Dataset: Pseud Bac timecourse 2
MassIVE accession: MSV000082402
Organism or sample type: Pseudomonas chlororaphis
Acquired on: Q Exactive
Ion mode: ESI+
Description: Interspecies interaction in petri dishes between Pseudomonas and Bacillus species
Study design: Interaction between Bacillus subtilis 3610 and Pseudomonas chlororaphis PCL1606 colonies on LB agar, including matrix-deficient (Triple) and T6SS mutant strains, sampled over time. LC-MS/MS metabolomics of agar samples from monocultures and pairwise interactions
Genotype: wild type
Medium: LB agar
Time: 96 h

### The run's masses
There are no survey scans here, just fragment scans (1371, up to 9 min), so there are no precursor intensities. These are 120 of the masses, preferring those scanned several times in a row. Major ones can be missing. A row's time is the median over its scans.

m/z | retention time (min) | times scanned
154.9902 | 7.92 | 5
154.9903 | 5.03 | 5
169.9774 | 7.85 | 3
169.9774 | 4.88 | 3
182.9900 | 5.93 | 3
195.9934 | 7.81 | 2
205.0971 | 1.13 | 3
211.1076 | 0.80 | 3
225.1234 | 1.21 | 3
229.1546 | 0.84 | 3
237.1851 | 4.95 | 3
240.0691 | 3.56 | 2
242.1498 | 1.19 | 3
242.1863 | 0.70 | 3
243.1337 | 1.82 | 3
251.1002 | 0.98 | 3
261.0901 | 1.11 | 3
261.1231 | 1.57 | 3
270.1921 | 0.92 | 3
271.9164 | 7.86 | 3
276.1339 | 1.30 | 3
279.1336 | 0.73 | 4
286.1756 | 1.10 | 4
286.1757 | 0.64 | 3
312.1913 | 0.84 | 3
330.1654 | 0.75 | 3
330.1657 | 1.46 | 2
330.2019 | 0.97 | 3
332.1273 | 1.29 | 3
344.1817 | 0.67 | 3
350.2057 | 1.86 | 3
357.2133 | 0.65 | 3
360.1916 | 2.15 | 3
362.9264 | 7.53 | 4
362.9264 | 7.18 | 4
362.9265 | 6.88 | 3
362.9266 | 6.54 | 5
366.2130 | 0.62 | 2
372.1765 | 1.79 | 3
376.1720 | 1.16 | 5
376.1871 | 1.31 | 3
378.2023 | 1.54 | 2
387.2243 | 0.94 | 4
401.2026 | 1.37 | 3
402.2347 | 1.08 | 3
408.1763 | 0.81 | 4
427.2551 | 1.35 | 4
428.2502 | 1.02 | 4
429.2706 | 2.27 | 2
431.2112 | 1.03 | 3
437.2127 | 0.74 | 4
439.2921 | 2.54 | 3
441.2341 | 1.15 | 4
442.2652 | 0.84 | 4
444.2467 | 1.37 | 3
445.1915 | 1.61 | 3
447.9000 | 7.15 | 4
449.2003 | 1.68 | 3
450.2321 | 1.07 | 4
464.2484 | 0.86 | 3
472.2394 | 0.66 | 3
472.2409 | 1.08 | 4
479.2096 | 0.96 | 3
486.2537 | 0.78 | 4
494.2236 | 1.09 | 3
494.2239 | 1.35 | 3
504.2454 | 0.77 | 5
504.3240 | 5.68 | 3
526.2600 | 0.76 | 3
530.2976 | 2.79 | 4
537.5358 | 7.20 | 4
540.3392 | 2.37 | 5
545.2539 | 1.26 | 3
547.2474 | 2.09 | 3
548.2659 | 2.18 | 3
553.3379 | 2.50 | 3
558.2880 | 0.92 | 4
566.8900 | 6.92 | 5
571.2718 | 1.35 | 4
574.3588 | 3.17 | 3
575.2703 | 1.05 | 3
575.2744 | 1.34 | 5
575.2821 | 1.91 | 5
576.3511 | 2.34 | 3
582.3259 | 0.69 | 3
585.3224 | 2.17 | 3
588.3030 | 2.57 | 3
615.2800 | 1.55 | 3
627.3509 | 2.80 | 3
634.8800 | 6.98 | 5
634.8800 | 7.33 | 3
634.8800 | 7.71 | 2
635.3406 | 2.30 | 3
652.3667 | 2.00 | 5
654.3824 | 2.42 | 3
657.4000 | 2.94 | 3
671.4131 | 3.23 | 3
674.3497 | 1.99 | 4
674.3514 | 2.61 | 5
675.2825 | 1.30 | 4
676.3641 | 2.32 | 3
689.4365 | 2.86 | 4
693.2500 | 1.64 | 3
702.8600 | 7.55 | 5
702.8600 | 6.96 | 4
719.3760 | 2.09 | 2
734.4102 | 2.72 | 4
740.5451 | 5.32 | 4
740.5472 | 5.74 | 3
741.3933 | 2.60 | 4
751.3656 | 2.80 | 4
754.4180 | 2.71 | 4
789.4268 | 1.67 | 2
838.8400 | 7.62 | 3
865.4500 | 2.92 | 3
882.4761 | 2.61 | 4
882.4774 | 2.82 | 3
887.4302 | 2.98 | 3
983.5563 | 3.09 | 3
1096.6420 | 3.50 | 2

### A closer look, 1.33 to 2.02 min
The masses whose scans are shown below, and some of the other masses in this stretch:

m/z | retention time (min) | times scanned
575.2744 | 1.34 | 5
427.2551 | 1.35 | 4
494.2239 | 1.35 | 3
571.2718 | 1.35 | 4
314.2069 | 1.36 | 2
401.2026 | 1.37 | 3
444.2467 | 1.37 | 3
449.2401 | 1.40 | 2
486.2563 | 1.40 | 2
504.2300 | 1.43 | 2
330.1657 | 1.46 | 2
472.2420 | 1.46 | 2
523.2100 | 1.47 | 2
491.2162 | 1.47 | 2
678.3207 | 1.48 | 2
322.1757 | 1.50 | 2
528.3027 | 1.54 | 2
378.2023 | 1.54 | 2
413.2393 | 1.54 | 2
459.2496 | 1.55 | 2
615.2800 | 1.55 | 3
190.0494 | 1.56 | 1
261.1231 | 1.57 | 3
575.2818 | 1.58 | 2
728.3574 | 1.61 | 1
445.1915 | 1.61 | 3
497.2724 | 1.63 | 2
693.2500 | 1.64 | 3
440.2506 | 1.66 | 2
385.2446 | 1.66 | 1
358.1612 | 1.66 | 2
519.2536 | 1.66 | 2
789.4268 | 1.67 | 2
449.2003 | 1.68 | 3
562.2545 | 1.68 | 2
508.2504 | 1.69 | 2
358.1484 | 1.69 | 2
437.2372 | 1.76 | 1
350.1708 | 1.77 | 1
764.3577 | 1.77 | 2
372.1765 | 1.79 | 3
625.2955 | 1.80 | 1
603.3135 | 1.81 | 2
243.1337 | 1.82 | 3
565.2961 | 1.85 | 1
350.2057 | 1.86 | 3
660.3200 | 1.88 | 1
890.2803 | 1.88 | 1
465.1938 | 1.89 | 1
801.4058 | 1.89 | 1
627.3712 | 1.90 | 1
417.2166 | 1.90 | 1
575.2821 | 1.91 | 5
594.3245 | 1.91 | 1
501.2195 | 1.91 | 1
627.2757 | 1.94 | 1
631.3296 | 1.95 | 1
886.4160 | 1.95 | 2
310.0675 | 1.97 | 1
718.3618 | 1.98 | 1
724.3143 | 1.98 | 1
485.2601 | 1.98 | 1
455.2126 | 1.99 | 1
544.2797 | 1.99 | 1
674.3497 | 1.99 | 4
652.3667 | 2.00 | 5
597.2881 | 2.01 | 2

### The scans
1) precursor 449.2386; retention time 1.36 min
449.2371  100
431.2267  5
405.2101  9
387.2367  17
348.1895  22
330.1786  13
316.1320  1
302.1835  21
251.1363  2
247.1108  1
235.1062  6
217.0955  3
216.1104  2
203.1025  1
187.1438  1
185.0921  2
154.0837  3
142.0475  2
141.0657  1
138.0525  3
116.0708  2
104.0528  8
Likely formula C20H34N4O6 ([M+Na]+, ion C20H34N4NaO6+). (p = 0.98). Likely class: Polypeptides.
Peak assignments:
  449.2371 precursor
  431.2267 C20H32N4NaO5+
  405.2101 C18H30N4NaO5+
  387.2367 C19H32N4NaO3+
  348.1895 C16H27N3NaO4+
  330.1786 C16H25N3NaO3+
  302.1835 C15H25N3NaO2+
  247.1108 C18H15O+
  235.1062 C10H16N2NaO3+
  217.0955 C10H14N2NaO2+
  216.1104 C10H15N3NaO+
  185.0921 C8H13N2O3+
  154.0837 C6H13NNaO2+
  142.0475 C4H9NNaO3+
  138.0525 C5H9NNaO2+
  116.0708 C5H10NO2+

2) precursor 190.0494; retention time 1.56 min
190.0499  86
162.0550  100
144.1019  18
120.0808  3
Likely formula C10H7NO3 ([M+H]+, ion C10H8NO3+). (p = 0.91).
Peak assignments:
  190.0499 precursor
  162.0550 C9H8NO2+
Possible structures for C10H7NO3 [M+H]+ (probability):
  0.36 Kynurenic acid, O=C(O)c1cc(=O)c2ccccc2[nH]1
  0.64 something else

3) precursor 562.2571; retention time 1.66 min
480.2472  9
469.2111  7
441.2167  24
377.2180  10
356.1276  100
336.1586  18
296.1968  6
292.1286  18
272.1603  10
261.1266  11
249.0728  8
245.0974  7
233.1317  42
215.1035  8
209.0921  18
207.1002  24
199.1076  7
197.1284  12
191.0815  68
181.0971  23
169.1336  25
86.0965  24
Likely formula C23H39N5O9S ([M+H]+, ion C23H40N5O9S+). This scan alone may not settle the call. (p = 0.74).
Peak assignments:
  469.2111 C21H33N4O6S+
  356.1276 C15H22N3O5S+
  296.1968 C15H26N3O3+
  292.1286 C14H18N3O4+
  272.1603 C12H22N3O4+
  245.0974 C6H17N2O8+
  215.1035 C9H15N2O4+
  209.0921 C10H13N2O3+
  207.1002 C10H13N3O2+•
  199.1076 C9H15N2O3+
  197.1284 C10H17N2O2+
  191.0815 C10H11N2O2+
  181.0971 C9H13N2O2+
  169.1336 C9H17N2O+
  86.0965 C5H12N+

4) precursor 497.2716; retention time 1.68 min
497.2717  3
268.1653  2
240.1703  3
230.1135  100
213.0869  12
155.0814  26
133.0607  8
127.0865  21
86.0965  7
[M+H]+ of C22H36N6O7; a weak lead is CCC(C)C(NC(=O)C1CCCN1C(=O)CN)C(=O)N1CCCC1C(=O)NC(CC(N)=O)C(=O)O or something close to it. (p = 0.52). Likely class: Polypeptides.
Peak assignments:
  497.2717 precursor
  230.1135 C9H16N3O4+
  213.0869 C9H13N2O4+
  155.0814 C7H11N2O2+
  133.0607 C4H9N2O3+
  127.0865 C6H11N2O+
  86.0965 C5H12N+

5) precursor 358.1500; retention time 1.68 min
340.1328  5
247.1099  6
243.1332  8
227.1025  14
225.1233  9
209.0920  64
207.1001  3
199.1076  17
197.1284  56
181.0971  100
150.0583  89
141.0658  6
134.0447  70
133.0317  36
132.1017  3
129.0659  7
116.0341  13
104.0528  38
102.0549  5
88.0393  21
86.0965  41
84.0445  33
By mass alone: 141.0658 C6H9N2O2+, 129.0659 C5H9N2O2+, 116.0341 C4H6NO3+, 102.0549 C4H8NO2+, 88.0393 C3H6NO2+, 86.0965 C5H12N+, 84.0445 C4H6NO+.

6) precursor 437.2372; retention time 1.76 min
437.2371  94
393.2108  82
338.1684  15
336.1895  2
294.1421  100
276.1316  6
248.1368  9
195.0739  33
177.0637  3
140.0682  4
Likely formula C19H34N4O6 ([M+Na]+, ion C19H34N4NaO6+). (p = 1.00). Likely class: Polypeptides.
Peak assignments:
  437.2371 precursor
  393.2108 C17H30N4NaO5+
  338.1684 C14H25N3NaO5+
  294.1421 C12H21N3NaO4+
  276.1316 C12H19N3NaO3+
  248.1368 C11H19N3NaO2+
  195.0739 C7H12N2NaO3+
Possible structures for C19H34N4O6 [M+Na]+ (probability):
  0.12 CC(C)C(NC(=O)C(NC(=O)C1CCCN1C(=O)C(N)C(C)O)C(C)C)C(=O)O (in silico)
  0.04 CC(C)C(N)C(=O)N1CCCC1C(=O)NC(C(=O)NC(C(=O)O)C(C)C)C(C)O (in silico)
  0.84 something else

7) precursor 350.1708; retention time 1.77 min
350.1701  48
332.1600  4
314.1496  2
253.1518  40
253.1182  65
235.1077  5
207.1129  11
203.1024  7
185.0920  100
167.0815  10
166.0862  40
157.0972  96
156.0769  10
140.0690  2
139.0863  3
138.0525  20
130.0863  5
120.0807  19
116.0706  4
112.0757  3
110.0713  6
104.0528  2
Ion formula C17H24N3O5+; adduct and structure open. (p = 1.00).
Peak assignments:
  350.1701 precursor
  253.1182 C12H17N2O4+
  235.1077 C12H15N2O3+
  207.1129 C11H15N2O2+
  203.1024 C8H15N2O4+
  185.0920 C8H13N2O3+
  167.0815 C8H11N2O2+
  166.0862 C9H12NO2+
  157.0972 C7H13N2O2+
  156.0769 C6H10N3O2+
  130.0863 C6H12NO2+
  120.0807 C8H10N+
  110.0713 C5H8N3+

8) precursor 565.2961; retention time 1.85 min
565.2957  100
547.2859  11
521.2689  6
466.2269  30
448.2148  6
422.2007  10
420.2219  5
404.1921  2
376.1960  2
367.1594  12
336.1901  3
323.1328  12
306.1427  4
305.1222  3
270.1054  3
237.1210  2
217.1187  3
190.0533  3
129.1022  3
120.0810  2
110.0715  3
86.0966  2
Likely formula C24H42N6O8 ([M+Na]+, ion C24H42N6NaO8+). (p = 0.94).
Peak assignments:
  565.2957 precursor
  547.2859 C24H40N6NaO7+
  521.2689 C22H38N6NaO7+
  466.2269 C19H33N5NaO7+
  448.2148 C19H31N5NaO6+
  422.2007 C17H29N5NaO6+
  420.2219 C18H31N5NaO5+
  367.1594 C14H24N4NaO6+
  336.1901 C15H27N3NaO4+
  323.1328 C12H20N4NaO5+
  306.1427 C13H21N3NaO4+
  237.1210 C10H18N2NaO3+
  129.1022 C6H13N2O+
  120.0810 C8H10N+
  110.0715 C5H8N3+
  86.0966 C5H12N+

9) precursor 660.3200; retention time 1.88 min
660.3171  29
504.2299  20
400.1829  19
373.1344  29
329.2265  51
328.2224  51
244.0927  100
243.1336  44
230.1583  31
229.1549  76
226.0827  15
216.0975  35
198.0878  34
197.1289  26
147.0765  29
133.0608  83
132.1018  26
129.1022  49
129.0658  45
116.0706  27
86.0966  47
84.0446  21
Likely formula C27H45N7O12 ([M+H]+, ion C27H46N7O12+). This scan alone may not settle the call. (p = 0.72).
Peak assignments:
  660.3171 precursor
  504.2299 C20H34N5O10+
  328.2224 C16H30N3O4+
  244.0927 C9H14N3O5+
  243.1336 C11H19N2O4+
  229.1549 C11H21N2O3+
  216.0975 C8H14N3O4+
  198.0878 C8H12N3O3+
  197.1289 C10H17N2O2+
  147.0765 C5H11N2O3+
  133.0608 C4H9N2O3+
  132.1018 C6H14NO2+
  129.1022 C6H13N2O+
  129.0658 C5H9N2O2+
  116.0706 C5H10NO2+
  86.0966 C5H12N+
  84.0446 C4H6NO+

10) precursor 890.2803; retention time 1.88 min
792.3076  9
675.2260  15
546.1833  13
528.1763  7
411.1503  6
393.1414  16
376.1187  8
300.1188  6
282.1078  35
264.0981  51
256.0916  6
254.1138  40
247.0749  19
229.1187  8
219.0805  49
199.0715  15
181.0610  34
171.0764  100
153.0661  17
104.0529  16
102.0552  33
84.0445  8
By mass alone: 171.0764 C7H11N2O3+, 153.0661 C7H9N2O2+, 102.0552 C4H8NO2+, 84.0445 C4H6NO+.

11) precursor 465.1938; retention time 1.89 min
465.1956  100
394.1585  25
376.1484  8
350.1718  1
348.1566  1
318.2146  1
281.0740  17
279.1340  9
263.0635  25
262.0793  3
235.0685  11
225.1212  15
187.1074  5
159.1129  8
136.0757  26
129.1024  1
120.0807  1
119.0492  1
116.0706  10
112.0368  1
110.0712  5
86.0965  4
Likely formula C19H30N4O8 ([M+Na]+, ion C19H30N4NaO8+). (p = 0.72).
Peak assignments:
  465.1956 precursor
  394.1585 C16H25N3NaO7+
  376.1484 C16H23N3NaO6+
  279.1340 C14H19N2O4+
  262.0793 C10H13N3NaO4+
  225.1212 C9H18N2NaO3+
  187.1074 C8H15N2O3+
  159.1129 C7H15N2O2+
  136.0757 C8H10NO+
  116.0706 C5H10NO2+
  110.0712 C5H8N3+
  86.0965 C5H12N+

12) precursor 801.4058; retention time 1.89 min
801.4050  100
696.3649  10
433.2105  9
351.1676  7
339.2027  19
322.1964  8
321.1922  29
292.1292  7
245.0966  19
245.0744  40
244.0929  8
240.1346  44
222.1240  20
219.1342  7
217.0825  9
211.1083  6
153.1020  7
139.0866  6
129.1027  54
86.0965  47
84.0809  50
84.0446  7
By mass alone: 139.0866 C7H11N2O+, 129.1027 C6H13N2O+, 86.0965 C5H12N+, 84.0809 C5H10N+, 84.0446 C4H6NO+.

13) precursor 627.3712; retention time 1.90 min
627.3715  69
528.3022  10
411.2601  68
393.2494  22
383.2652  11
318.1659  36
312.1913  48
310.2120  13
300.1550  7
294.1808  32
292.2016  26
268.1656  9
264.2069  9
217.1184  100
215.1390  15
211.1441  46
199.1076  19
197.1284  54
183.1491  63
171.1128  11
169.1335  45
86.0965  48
[M+H]+ of C29H50N6O9; a weak lead is CCC(C)C(NC(=O)C1CCCN1C(=O)C(N)C(C)C)C(=O)NC(C(=O)N1CCCC1C(=O)NC(C(=O)O)C(C)O)C(C)O or something close to it. (p = 0.52). Likely class: Polypeptides.
Peak assignments:
  627.3715 precursor
  528.3022 C24H42N5O8+
  318.1659 C13H24N3O6+
  312.1913 C15H26N3O4+
  310.2120 C16H28N3O3+
  300.1550 C13H22N3O5+
  294.1808 C15H24N3O3+
  292.2016 C16H26N3O2+
  268.1656 C13H22N3O3+
  264.2069 C15H26N3O+
  217.1184 C9H17N2O4+
  215.1390 C10H19N2O3+
  211.1441 C11H19N2O2+
  199.1076 C9H15N2O3+
  197.1284 C10H17N2O2+
  183.1491 C10H19N2O+
  171.1128 C8H15N2O2+
  169.1335 C9H17N2O+
  86.0965 C5H12N+
Possible structures for C29H50N6O9 [M+H]+ (probability):
  0.26 CCC(C)C(NC(=O)C1CCCN1C(=O)C(N)C(C)C)C(=O)NC(C(=O)N1CCCC1C(=O)NC(C(=O)O)C(C)O)C(C)O
  0.06 CC(C)CC(NC(=O)C1CCCN1C(=O)C(N)C(C)C)C(=O)NC(C(=O)N1CCCC1C(=O)NC(C(=O)O)C(C)O)C(C)O (in silico)
  0.68 something else

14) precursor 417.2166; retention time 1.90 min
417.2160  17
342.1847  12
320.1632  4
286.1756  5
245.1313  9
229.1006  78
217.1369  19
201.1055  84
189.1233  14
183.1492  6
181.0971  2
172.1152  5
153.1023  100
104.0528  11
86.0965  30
Likely formula C18H32N4O5S ([M+H]+, ion C18H33N4O5S+). (p = 0.85). Likely class: Polypeptides.
Peak assignments:
  417.2160 precursor
  342.1847 C16H28N3O3S+
  286.1756 C13H24N3O4+
  245.1313 C11H21N2O2S+
  217.1369 C10H21N2OS+
  201.1055 C9H17N2OS+
  189.1233 C8H17N2O3+
  183.1492 C10H19N2O+
  172.1152 C9H18NS+
  153.1023 C8H13N2O+
  104.0528 C4H10NS+
  86.0965 C5H12N+
Possible structures for C18H32N4O5S [M+H]+ (probability):
  0.12 CSCCC(NC(=O)C1CCCN1)C(=O)NC(CC(C)C)C(=O)NCC(=O)O (in silico)
  0.88 something else

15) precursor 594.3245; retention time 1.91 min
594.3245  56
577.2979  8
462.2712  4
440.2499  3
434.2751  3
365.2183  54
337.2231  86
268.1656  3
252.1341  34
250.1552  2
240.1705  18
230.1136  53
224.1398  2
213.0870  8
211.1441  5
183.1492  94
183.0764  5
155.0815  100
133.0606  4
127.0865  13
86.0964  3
[M+H]+ of C27H43N7O8; a weak lead is CCC(C)C(NC(=O)C1CCCN1C(=O)CNC(=O)C1CCCN1)C(=O)N1CCCC1C(=O)NC(CC(N)=O)C(=O)O or something close to it. (p = 0.70).
Peak assignments:
  594.3245 precursor
  577.2979 C27H41N6O8+
  252.1341 C12H18N3O3+
  240.1705 C12H22N3O2+
  230.1136 C9H16N3O4+
  213.0870 C9H13N2O4+
  211.1441 C11H19N2O2+
  183.1492 C10H19N2O+
  183.0764 C8H11N2O3+
  155.0815 C7H11N2O2+
  133.0606 C4H9N2O3+
  127.0865 C6H11N2O+

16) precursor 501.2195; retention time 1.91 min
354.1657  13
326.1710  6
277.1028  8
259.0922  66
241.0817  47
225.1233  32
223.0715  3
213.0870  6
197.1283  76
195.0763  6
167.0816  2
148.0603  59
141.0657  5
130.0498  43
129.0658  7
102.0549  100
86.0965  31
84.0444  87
Likely formula C21H32N4O10 ([M+H]+, ion C21H33N4O10+). (p = 0.88).
Peak assignments:
  354.1657 C16H24N3O6+
  326.1710 C15H24N3O5+
  277.1028 C10H17N2O7+
  259.0922 C10H15N2O6+
  241.0817 C10H13N2O5+
  225.1233 C11H17N2O3+
  213.0870 C9H13N2O4+
  197.1283 C10H17N2O2+
  195.0763 C9H11N2O3+
  148.0603 C5H10NO4+
  141.0657 C6H9N2O2+
  130.0498 C5H8NO3+
  129.0658 C5H9N2O2+
  102.0549 C4H8NO2+
  86.0965 C5H12N+
  84.0444 C4H6NO+
Possible structures for C21H32N4O10 [M+H]+ (probability):
  0.13 CC(C)CC(NC(=O)C1CCC(=O)N1)C(=O)NC(CCC(=O)O)C(=O)NC(CCC(=O)O)C(=O)O (in silico)
  0.05 CCC(C)C(NC(=O)C1CCC(=O)N1)C(=O)NC(CCC(=O)O)C(=O)NC(CCC(=O)O)C(=O)O (in silico)
  0.82 something else

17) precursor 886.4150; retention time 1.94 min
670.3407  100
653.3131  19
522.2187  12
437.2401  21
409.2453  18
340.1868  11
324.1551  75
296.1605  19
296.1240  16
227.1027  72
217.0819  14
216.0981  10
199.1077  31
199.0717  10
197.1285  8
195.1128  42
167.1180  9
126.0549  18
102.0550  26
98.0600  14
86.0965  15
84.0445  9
By mass alone: 167.1180 C9H15N2O+, 126.0549 C6H8NO2+, 102.0550 C4H8NO2+, 98.0600 C5H8NO+, 86.0965 C5H12N+, 84.0445 C4H6NO+.

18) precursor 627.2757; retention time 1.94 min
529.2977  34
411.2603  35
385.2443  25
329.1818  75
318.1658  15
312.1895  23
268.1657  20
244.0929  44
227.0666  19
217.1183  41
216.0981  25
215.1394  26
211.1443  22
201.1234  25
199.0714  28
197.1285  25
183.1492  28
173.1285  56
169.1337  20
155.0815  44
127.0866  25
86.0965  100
Tentative composition C23H44N6O12P+. This scan alone may not settle the call. (p = 0.72).
Peak assignments:
  529.2977 C23H41N6O8+
  318.1658 C13H24N3O6+
  268.1657 C13H22N3O3+
  244.0929 C9H14N3O5+
  216.0981 C8H14N3O4+
  215.1394 C10H19N2O3+
  211.1443 C11H19N2O2+
  201.1234 C9H17N2O3+
  199.0714 C8H11N2O4+
  173.1285 C8H17N2O2+
  169.1337 C9H17N2O+
  127.0866 C6H11N2O+
  86.0965 C5H12N+

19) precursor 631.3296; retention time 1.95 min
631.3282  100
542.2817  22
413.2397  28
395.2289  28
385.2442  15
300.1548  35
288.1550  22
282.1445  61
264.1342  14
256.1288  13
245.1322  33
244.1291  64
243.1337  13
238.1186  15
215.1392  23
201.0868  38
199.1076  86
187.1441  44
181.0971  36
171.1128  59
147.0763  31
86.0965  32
Likely formula C27H46N6O11 ([M+H]+, ion C27H47N6O11+). (p = 0.87).
Peak assignments:
  631.3282 precursor
  542.2817 C24H40N5O9+
  300.1548 C13H22N3O5+
  288.1550 C12H22N3O5+
  282.1445 C13H20N3O4+
  264.1342 C13H18N3O3+
  256.1288 C11H18N3O4+
  245.1322 C19H17+
  244.1291 C10H18N3O4+
  243.1337 C11H19N2O4+
  238.1186 C11H16N3O3+
  215.1392 C10H19N2O3+
  201.0868 C8H13N2O4+
  199.1076 C9H15N2O3+
  187.1441 C9H19N2O2+
  181.0971 C9H13N2O2+
  171.1128 C8H15N2O2+
  147.0763 C5H11N2O3+
  86.0965 C5H12N+

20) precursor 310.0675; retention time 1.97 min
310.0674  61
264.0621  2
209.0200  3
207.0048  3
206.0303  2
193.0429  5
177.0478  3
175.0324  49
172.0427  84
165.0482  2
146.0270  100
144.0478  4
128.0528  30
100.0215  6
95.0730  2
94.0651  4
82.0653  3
Level 4: C13H15N3O2S2 | [M+H]+.
Peak assignments:
  310.0674 precursor
  193.0429 C9H9N2OS+
  175.0324 C9H7N2S+
  172.0427 C7H10NO2S+
  146.0270 C5H8NO2S+
  128.0528 C6H10NS+
  100.0215 C4H6NS+

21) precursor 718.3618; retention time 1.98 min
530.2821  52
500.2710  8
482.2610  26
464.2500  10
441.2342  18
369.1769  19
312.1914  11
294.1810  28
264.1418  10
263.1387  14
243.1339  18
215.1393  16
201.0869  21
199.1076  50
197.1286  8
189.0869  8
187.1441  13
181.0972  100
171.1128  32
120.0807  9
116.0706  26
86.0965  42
Likely formula C30H51N7O13 ([M+H]+, ion C30H52N7O13+). (p = 0.81).
Peak assignments:
  312.1914 C15H26N3O4+
  294.1810 C15H24N3O3+
  264.1418 C7H18N7O4+
  263.1387 C14H19N2O3+
  243.1339 C11H19N2O4+
  215.1393 C10H19N2O3+
  201.0869 C8H13N2O4+
  199.1076 C9H15N2O3+
  197.1286 C10H17N2O2+
  189.0869 C7H13N2O4+
  187.1441 C9H19N2O2+
  181.0972 C9H13N2O2+
  171.1128 C8H15N2O2+
  120.0807 C8H10N+
  116.0706 C5H10NO2+
  86.0965 C5H12N+

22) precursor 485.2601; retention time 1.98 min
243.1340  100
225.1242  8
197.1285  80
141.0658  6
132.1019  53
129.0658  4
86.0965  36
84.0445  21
Tentative composition C22H37N4O8+. (p = 0.90). Likely class: Carboxylic acids and derivatives.
Peak assignments:
  243.1340 C11H19N2O4+
  225.1242 C11H17N2O3+
  197.1285 C10H17N2O2+
  141.0658 C6H9N2O2+
  132.1019 C6H14NO2+
  129.0658 C5H9N2O2+
  86.0965 C5H12N+
  84.0445 C4H6NO+

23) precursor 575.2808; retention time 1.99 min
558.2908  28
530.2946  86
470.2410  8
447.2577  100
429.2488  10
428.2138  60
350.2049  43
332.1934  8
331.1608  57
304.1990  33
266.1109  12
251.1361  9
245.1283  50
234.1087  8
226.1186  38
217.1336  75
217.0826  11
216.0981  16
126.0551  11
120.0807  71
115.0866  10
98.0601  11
Ion formula C27H39N6O8+; adduct and structure open. (p = 0.92). Likely class: Polypeptides.
Peak assignments:
  470.2410 C24H32N5O5+
  428.2138 C18H30N5O7+
  332.1934 C13H26N5O5+
  331.1608 C13H23N4O6+
  304.1990 C12H26N5O4+
  245.1283 C14H17N2O2+
  234.1087 C8H16N3O5+
  226.1186 C10H16N3O3+
  217.1336 C13H17N2O+
  216.0981 C8H14N3O4+
  126.0551 C6H8NO2+
  120.0807 C8H10N+
  115.0866 C5H11N2O+
  98.0601 C5H8NO+

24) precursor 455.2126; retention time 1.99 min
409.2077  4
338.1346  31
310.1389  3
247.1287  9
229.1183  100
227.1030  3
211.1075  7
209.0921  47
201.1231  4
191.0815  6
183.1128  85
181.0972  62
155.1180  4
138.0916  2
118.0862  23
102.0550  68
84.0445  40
Tentative composition C20H31N4O8+. (p = 0.51).
Peak assignments:
  338.1346 C15H20N3O6+
  247.1287 C10H19N2O5+
  229.1183 C10H17N2O4+
  211.1075 C10H15N2O3+
  209.0921 C10H13N2O3+
  191.0815 C10H11N2O2+
  183.1128 C9H15N2O2+
  181.0972 C9H13N2O2+
  118.0862 C5H12NO2+
  102.0550 C4H8NO2+
  84.0445 C4H6NO+
Possible structures for C20H32N4O9 [M+H-H2O]+ (probability):
  0.12 CC(C)C(NC(=O)C(CCC(=O)O)NC(=O)C1CCCN1C(=O)C(N)CCC(=O)O)C(=O)O (in silico)
  0.88 something else

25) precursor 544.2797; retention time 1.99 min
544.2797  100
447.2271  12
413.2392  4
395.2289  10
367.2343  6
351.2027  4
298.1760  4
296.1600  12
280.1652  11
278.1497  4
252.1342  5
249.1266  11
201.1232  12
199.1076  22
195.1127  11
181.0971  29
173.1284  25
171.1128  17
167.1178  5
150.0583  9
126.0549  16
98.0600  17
Likely formula C24H41N5O7S ([M+H]+, ion C24H42N5O7S+). (p = 0.99). Likely class: Polypeptides.
Peak assignments:
  544.2797 precursor
  447.2271 C19H35N4O6S+
  413.2392 C19H33N4O6+
  395.2289 C19H31N4O5+
  367.2343 C18H31N4O4+
  351.2027 C17H27N4O4+
  298.1760 C14H24N3O4+
  296.1600 C14H22N3O4+
  280.1652 C14H22N3O3+
  278.1497 C14H20N3O3+
  252.1342 C12H18N3O3+
  201.1232 C9H17N2O3+
  199.1076 C9H15N2O3+
  195.1127 C10H15N2O2+
  181.0971 C9H13N2O2+
  173.1284 C8H17N2O2+
  171.1128 C8H15N2O2+
  167.1178 C9H15N2O+
  150.0583 C5H12NO2S+
  126.0549 C6H8NO2+
  98.0600 C5H8NO+
Possible structures for C24H41N5O7S [M+H]+ (probability):
  0.22 CSCCC(NC(=O)C(NC(=O)C(NC(=O)C1CCCN1C(=O)C1CCCN1)C(C)O)C(C)C)C(=O)O (in silico)
  0.78 something else

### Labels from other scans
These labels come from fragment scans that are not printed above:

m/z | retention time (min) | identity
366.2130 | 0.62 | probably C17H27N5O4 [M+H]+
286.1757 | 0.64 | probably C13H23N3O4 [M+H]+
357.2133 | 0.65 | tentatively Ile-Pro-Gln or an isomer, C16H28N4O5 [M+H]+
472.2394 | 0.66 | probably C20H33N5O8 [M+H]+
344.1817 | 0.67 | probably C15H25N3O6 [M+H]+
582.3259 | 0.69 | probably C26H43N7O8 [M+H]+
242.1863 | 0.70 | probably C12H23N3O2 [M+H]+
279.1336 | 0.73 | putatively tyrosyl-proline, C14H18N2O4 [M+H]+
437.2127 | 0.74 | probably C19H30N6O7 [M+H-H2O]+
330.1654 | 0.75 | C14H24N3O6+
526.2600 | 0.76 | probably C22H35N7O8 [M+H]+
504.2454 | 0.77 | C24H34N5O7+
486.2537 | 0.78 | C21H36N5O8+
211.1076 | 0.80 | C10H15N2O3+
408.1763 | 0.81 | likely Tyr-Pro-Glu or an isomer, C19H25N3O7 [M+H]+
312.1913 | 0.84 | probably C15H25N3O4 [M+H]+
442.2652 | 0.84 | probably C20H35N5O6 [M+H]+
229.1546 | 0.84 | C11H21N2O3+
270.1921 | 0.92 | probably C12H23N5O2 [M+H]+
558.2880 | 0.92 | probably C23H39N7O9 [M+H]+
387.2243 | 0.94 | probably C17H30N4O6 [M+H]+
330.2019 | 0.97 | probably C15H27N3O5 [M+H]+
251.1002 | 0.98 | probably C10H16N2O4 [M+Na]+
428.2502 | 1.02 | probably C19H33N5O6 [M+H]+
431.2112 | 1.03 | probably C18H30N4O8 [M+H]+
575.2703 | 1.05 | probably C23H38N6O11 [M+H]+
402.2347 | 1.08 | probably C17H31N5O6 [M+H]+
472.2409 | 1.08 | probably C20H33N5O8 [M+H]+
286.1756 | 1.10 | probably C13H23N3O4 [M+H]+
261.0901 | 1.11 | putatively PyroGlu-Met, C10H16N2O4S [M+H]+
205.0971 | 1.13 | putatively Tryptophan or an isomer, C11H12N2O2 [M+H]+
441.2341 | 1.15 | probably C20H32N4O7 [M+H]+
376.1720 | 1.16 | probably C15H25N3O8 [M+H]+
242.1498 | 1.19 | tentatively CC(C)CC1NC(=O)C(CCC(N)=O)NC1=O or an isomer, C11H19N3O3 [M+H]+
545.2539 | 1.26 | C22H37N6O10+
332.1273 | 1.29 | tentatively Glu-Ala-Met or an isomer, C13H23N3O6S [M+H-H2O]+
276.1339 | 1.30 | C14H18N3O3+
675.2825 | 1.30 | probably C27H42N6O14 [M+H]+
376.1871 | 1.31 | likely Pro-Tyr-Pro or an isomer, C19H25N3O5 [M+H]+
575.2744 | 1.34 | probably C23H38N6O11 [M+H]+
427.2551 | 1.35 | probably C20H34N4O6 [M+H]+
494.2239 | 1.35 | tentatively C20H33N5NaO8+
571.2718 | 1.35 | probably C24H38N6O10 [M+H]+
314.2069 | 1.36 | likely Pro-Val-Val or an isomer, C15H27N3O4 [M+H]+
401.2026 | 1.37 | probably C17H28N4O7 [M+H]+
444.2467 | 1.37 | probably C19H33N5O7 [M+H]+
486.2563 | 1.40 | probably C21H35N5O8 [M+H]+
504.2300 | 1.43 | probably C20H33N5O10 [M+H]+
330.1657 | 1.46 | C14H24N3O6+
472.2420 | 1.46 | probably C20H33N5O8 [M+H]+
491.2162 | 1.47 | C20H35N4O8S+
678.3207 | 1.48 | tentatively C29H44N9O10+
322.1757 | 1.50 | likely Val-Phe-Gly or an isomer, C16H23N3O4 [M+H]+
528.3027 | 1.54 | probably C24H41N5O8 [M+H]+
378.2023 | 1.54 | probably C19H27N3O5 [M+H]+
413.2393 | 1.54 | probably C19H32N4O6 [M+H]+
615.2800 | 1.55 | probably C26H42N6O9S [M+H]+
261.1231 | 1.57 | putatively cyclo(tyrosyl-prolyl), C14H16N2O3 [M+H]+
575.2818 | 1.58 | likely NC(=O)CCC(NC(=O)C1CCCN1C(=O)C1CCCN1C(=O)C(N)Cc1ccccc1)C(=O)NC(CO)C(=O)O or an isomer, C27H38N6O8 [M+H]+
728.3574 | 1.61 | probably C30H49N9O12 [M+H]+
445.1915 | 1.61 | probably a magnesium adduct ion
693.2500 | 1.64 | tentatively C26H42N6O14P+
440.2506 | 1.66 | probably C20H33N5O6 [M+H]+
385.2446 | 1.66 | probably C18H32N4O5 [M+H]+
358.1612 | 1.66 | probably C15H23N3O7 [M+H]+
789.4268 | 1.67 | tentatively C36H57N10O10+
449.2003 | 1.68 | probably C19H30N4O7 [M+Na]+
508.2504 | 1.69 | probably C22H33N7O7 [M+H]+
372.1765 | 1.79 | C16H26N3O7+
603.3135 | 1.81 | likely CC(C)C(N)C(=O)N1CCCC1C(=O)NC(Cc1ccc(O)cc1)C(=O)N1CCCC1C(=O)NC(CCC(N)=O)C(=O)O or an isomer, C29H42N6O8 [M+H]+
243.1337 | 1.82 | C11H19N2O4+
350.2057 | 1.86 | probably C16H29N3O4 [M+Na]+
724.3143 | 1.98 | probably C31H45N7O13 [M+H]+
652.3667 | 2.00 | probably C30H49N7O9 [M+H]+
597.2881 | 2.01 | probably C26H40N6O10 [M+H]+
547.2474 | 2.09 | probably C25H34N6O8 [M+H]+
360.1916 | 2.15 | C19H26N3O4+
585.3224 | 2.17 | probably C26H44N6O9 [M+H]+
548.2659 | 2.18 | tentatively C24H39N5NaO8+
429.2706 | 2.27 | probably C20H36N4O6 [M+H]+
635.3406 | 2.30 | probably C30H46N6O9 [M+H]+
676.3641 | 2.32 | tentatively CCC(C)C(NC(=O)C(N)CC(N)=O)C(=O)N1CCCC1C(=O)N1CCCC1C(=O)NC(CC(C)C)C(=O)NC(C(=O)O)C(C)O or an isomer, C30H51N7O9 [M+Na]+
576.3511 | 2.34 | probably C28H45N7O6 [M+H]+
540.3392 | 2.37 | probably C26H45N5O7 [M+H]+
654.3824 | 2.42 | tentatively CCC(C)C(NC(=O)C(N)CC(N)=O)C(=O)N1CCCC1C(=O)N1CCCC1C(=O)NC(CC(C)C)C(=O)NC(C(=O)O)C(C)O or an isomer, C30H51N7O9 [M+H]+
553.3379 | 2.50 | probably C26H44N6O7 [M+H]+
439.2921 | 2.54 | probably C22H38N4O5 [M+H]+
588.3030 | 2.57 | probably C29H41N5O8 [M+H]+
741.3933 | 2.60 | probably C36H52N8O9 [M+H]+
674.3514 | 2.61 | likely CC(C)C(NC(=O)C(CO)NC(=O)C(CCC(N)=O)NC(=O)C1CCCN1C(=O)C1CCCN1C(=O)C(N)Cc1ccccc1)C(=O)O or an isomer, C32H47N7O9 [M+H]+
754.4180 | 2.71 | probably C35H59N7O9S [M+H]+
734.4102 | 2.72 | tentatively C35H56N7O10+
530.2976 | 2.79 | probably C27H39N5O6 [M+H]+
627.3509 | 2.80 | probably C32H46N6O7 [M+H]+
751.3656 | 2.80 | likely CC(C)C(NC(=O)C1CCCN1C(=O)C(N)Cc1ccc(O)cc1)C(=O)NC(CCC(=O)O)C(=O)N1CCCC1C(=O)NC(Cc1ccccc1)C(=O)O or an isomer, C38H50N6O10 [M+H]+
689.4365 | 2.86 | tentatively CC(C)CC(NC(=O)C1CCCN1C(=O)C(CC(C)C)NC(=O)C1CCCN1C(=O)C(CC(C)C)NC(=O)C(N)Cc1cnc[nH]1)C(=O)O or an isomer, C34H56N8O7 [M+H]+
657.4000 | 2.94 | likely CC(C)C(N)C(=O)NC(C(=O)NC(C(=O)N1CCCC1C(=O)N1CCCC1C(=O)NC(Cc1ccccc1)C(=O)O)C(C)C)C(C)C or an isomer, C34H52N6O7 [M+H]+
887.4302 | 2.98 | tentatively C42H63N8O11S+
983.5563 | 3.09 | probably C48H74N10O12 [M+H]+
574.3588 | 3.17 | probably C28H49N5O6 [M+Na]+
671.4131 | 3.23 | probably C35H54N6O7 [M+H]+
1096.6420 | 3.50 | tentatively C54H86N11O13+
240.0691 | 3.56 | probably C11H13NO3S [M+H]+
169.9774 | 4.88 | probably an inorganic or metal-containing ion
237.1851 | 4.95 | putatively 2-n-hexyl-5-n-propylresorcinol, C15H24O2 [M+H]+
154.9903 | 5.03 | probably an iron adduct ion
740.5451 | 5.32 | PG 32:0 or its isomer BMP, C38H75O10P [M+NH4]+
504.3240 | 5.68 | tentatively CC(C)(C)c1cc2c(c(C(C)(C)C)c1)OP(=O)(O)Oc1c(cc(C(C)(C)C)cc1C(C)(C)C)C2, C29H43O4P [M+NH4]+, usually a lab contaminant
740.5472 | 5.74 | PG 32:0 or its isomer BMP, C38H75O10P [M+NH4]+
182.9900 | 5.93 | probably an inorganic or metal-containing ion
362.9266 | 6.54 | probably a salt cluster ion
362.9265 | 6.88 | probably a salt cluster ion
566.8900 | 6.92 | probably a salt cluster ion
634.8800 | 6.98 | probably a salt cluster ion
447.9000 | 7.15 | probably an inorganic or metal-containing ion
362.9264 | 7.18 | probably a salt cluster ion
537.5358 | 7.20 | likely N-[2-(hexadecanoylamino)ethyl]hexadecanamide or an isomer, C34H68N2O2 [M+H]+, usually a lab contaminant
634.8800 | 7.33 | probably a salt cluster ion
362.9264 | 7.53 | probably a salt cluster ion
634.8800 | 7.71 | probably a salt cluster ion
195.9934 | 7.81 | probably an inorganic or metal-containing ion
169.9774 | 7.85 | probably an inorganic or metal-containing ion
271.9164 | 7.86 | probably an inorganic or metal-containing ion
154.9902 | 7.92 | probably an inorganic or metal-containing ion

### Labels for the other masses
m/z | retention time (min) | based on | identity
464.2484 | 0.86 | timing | probably [M+Na]+ of the molecule that gives 442.2652 (C20H35N5O6)
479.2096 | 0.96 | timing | probably [2M+Na]+ of the molecule that gives 251.1002 (C10H16N2O4)
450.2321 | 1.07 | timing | probably [M+Na]+ of the molecule that gives 428.2502 (C19H33N5O6)
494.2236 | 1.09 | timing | probably [M+Na]+ of the molecule that gives 472.2409 (C20H33N5O8)
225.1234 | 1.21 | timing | probably [M+H-NH3]+ of the molecule that gives 242.1498 (tentatively CC(C)CC1NC(=O)C(CCC(N)=O)NC1=O or an isomer)
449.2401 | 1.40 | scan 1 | probably C20H34N4O6 [M+Na]+
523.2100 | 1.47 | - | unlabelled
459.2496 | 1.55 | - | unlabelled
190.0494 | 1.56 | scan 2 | probably C10H7NO3 [M+H]+
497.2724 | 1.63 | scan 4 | tentatively CCC(C)C(NC(=O)C1CCCN1C(=O)CN)C(=O)N1CCCC1C(=O)NC(CC(N)=O)C(=O)O or an isomer, C22H36N6O7 [M+H]+
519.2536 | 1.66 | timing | probably [M+Na]+ of the molecule that gives 497.2724 (C22H36N6O7)
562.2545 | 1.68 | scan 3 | probably C23H39N5O9S [M+H]+
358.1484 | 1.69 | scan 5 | unlabelled
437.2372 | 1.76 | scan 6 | probably C19H34N4O6 [M+Na]+
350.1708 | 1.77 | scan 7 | C17H24N3O5+
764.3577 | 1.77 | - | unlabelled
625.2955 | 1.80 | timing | probably [M+Na]+ of the molecule that gives 603.3135 (C29H42N6O8)
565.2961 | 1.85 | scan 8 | probably C24H42N6O8 [M+Na]+
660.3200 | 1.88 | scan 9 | probably C27H45N7O12 [M+H]+
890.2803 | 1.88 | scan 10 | unlabelled
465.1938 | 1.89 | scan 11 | probably C19H30N4O8 [M+Na]+
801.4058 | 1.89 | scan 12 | unlabelled
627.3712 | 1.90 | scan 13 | tentatively CCC(C)C(NC(=O)C1CCCN1C(=O)C(N)C(C)C)C(=O)NC(C(=O)N1CCCC1C(=O)NC(C(=O)O)C(C)O)C(C)O or an isomer, C29H50N6O9 [M+H]+
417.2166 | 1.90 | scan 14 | probably C18H32N4O5S [M+H]+
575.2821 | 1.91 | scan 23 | C27H39N6O8+
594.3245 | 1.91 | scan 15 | tentatively CCC(C)C(NC(=O)C1CCCN1C(=O)CNC(=O)C1CCCN1)C(=O)N1CCCC1C(=O)NC(CC(N)=O)C(=O)O or an isomer, C27H43N7O8 [M+H]+
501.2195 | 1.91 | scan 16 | probably C21H32N4O10 [M+H]+
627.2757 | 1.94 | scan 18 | tentatively C23H44N6O12P+
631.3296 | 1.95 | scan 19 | probably C27H46N6O11 [M+H]+
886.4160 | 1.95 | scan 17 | unlabelled
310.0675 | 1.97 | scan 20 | probably C13H15N3O2S2 [M+H]+
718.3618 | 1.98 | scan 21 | probably C30H51N7O13 [M+H]+
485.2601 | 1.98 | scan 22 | tentatively C22H37N4O8+
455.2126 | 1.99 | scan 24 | tentatively C20H31N4O8+
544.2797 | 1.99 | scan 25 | probably C24H41N5O7S [M+H]+
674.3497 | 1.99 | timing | probably [M+Na]+ of the molecule that gives 652.3667 (C30H49N7O9)
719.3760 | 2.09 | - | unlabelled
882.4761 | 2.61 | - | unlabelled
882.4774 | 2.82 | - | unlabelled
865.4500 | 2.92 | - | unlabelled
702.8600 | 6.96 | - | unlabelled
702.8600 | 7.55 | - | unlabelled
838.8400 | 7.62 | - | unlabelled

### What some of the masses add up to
- At 0.84 min, 2 masses probably come from one molecule, C20H35N5O6: 442.2652 [M+H]+ and 464.2484 [M+Na]+.
- At 0.98 min, 2 masses probably come from one molecule, C10H16N2O4: 251.1002 [M+Na]+ and 479.2096 [2M+Na]+.
- At 1.02 min, 2 masses probably come from one molecule, C19H33N5O6: 428.2502 [M+H]+ and 450.2321 [M+Na]+.
- At 1.08 min, 2 masses probably come from one molecule, C20H33N5O8: 472.2409 [M+H]+ and 494.2236 [M+Na]+.
- At 1.19 min, 2 masses probably come from one molecule, tentatively CC(C)CC1NC(=O)C(CCC(N)=O)NC1=O or an isomer (C11H19N3O3): 242.1498 [M+H]+ and 225.1234 [M+H-NH3]+.
- At 1.63 min, 2 masses probably come from one molecule, tentatively CCC(C)C(NC(=O)C1CCCN1C(=O)CN)C(=O)N1CCCC1C(=O)NC(CC(N)=O)C(=O)O or an isomer (C22H36N6O7): 497.2724 [M+H]+ and 519.2536 [M+Na]+.
- At 1.81 min, 2 masses probably come from one molecule, likely CC(C)C(N)C(=O)N1CCCC1C(=O)NC(Cc1ccc(O)cc1)C(=O)N1CCCC1C(=O)NC(CCC(N)=O)C(=O)O or an isomer (C29H42N6O8): 603.3135 [M+H]+ and 625.2955 [M+Na]+.
- At 2.00 min, 2 masses probably come from one molecule, C30H49N7O9: 652.3667 [M+H]+ and 674.3497 [M+Na]+.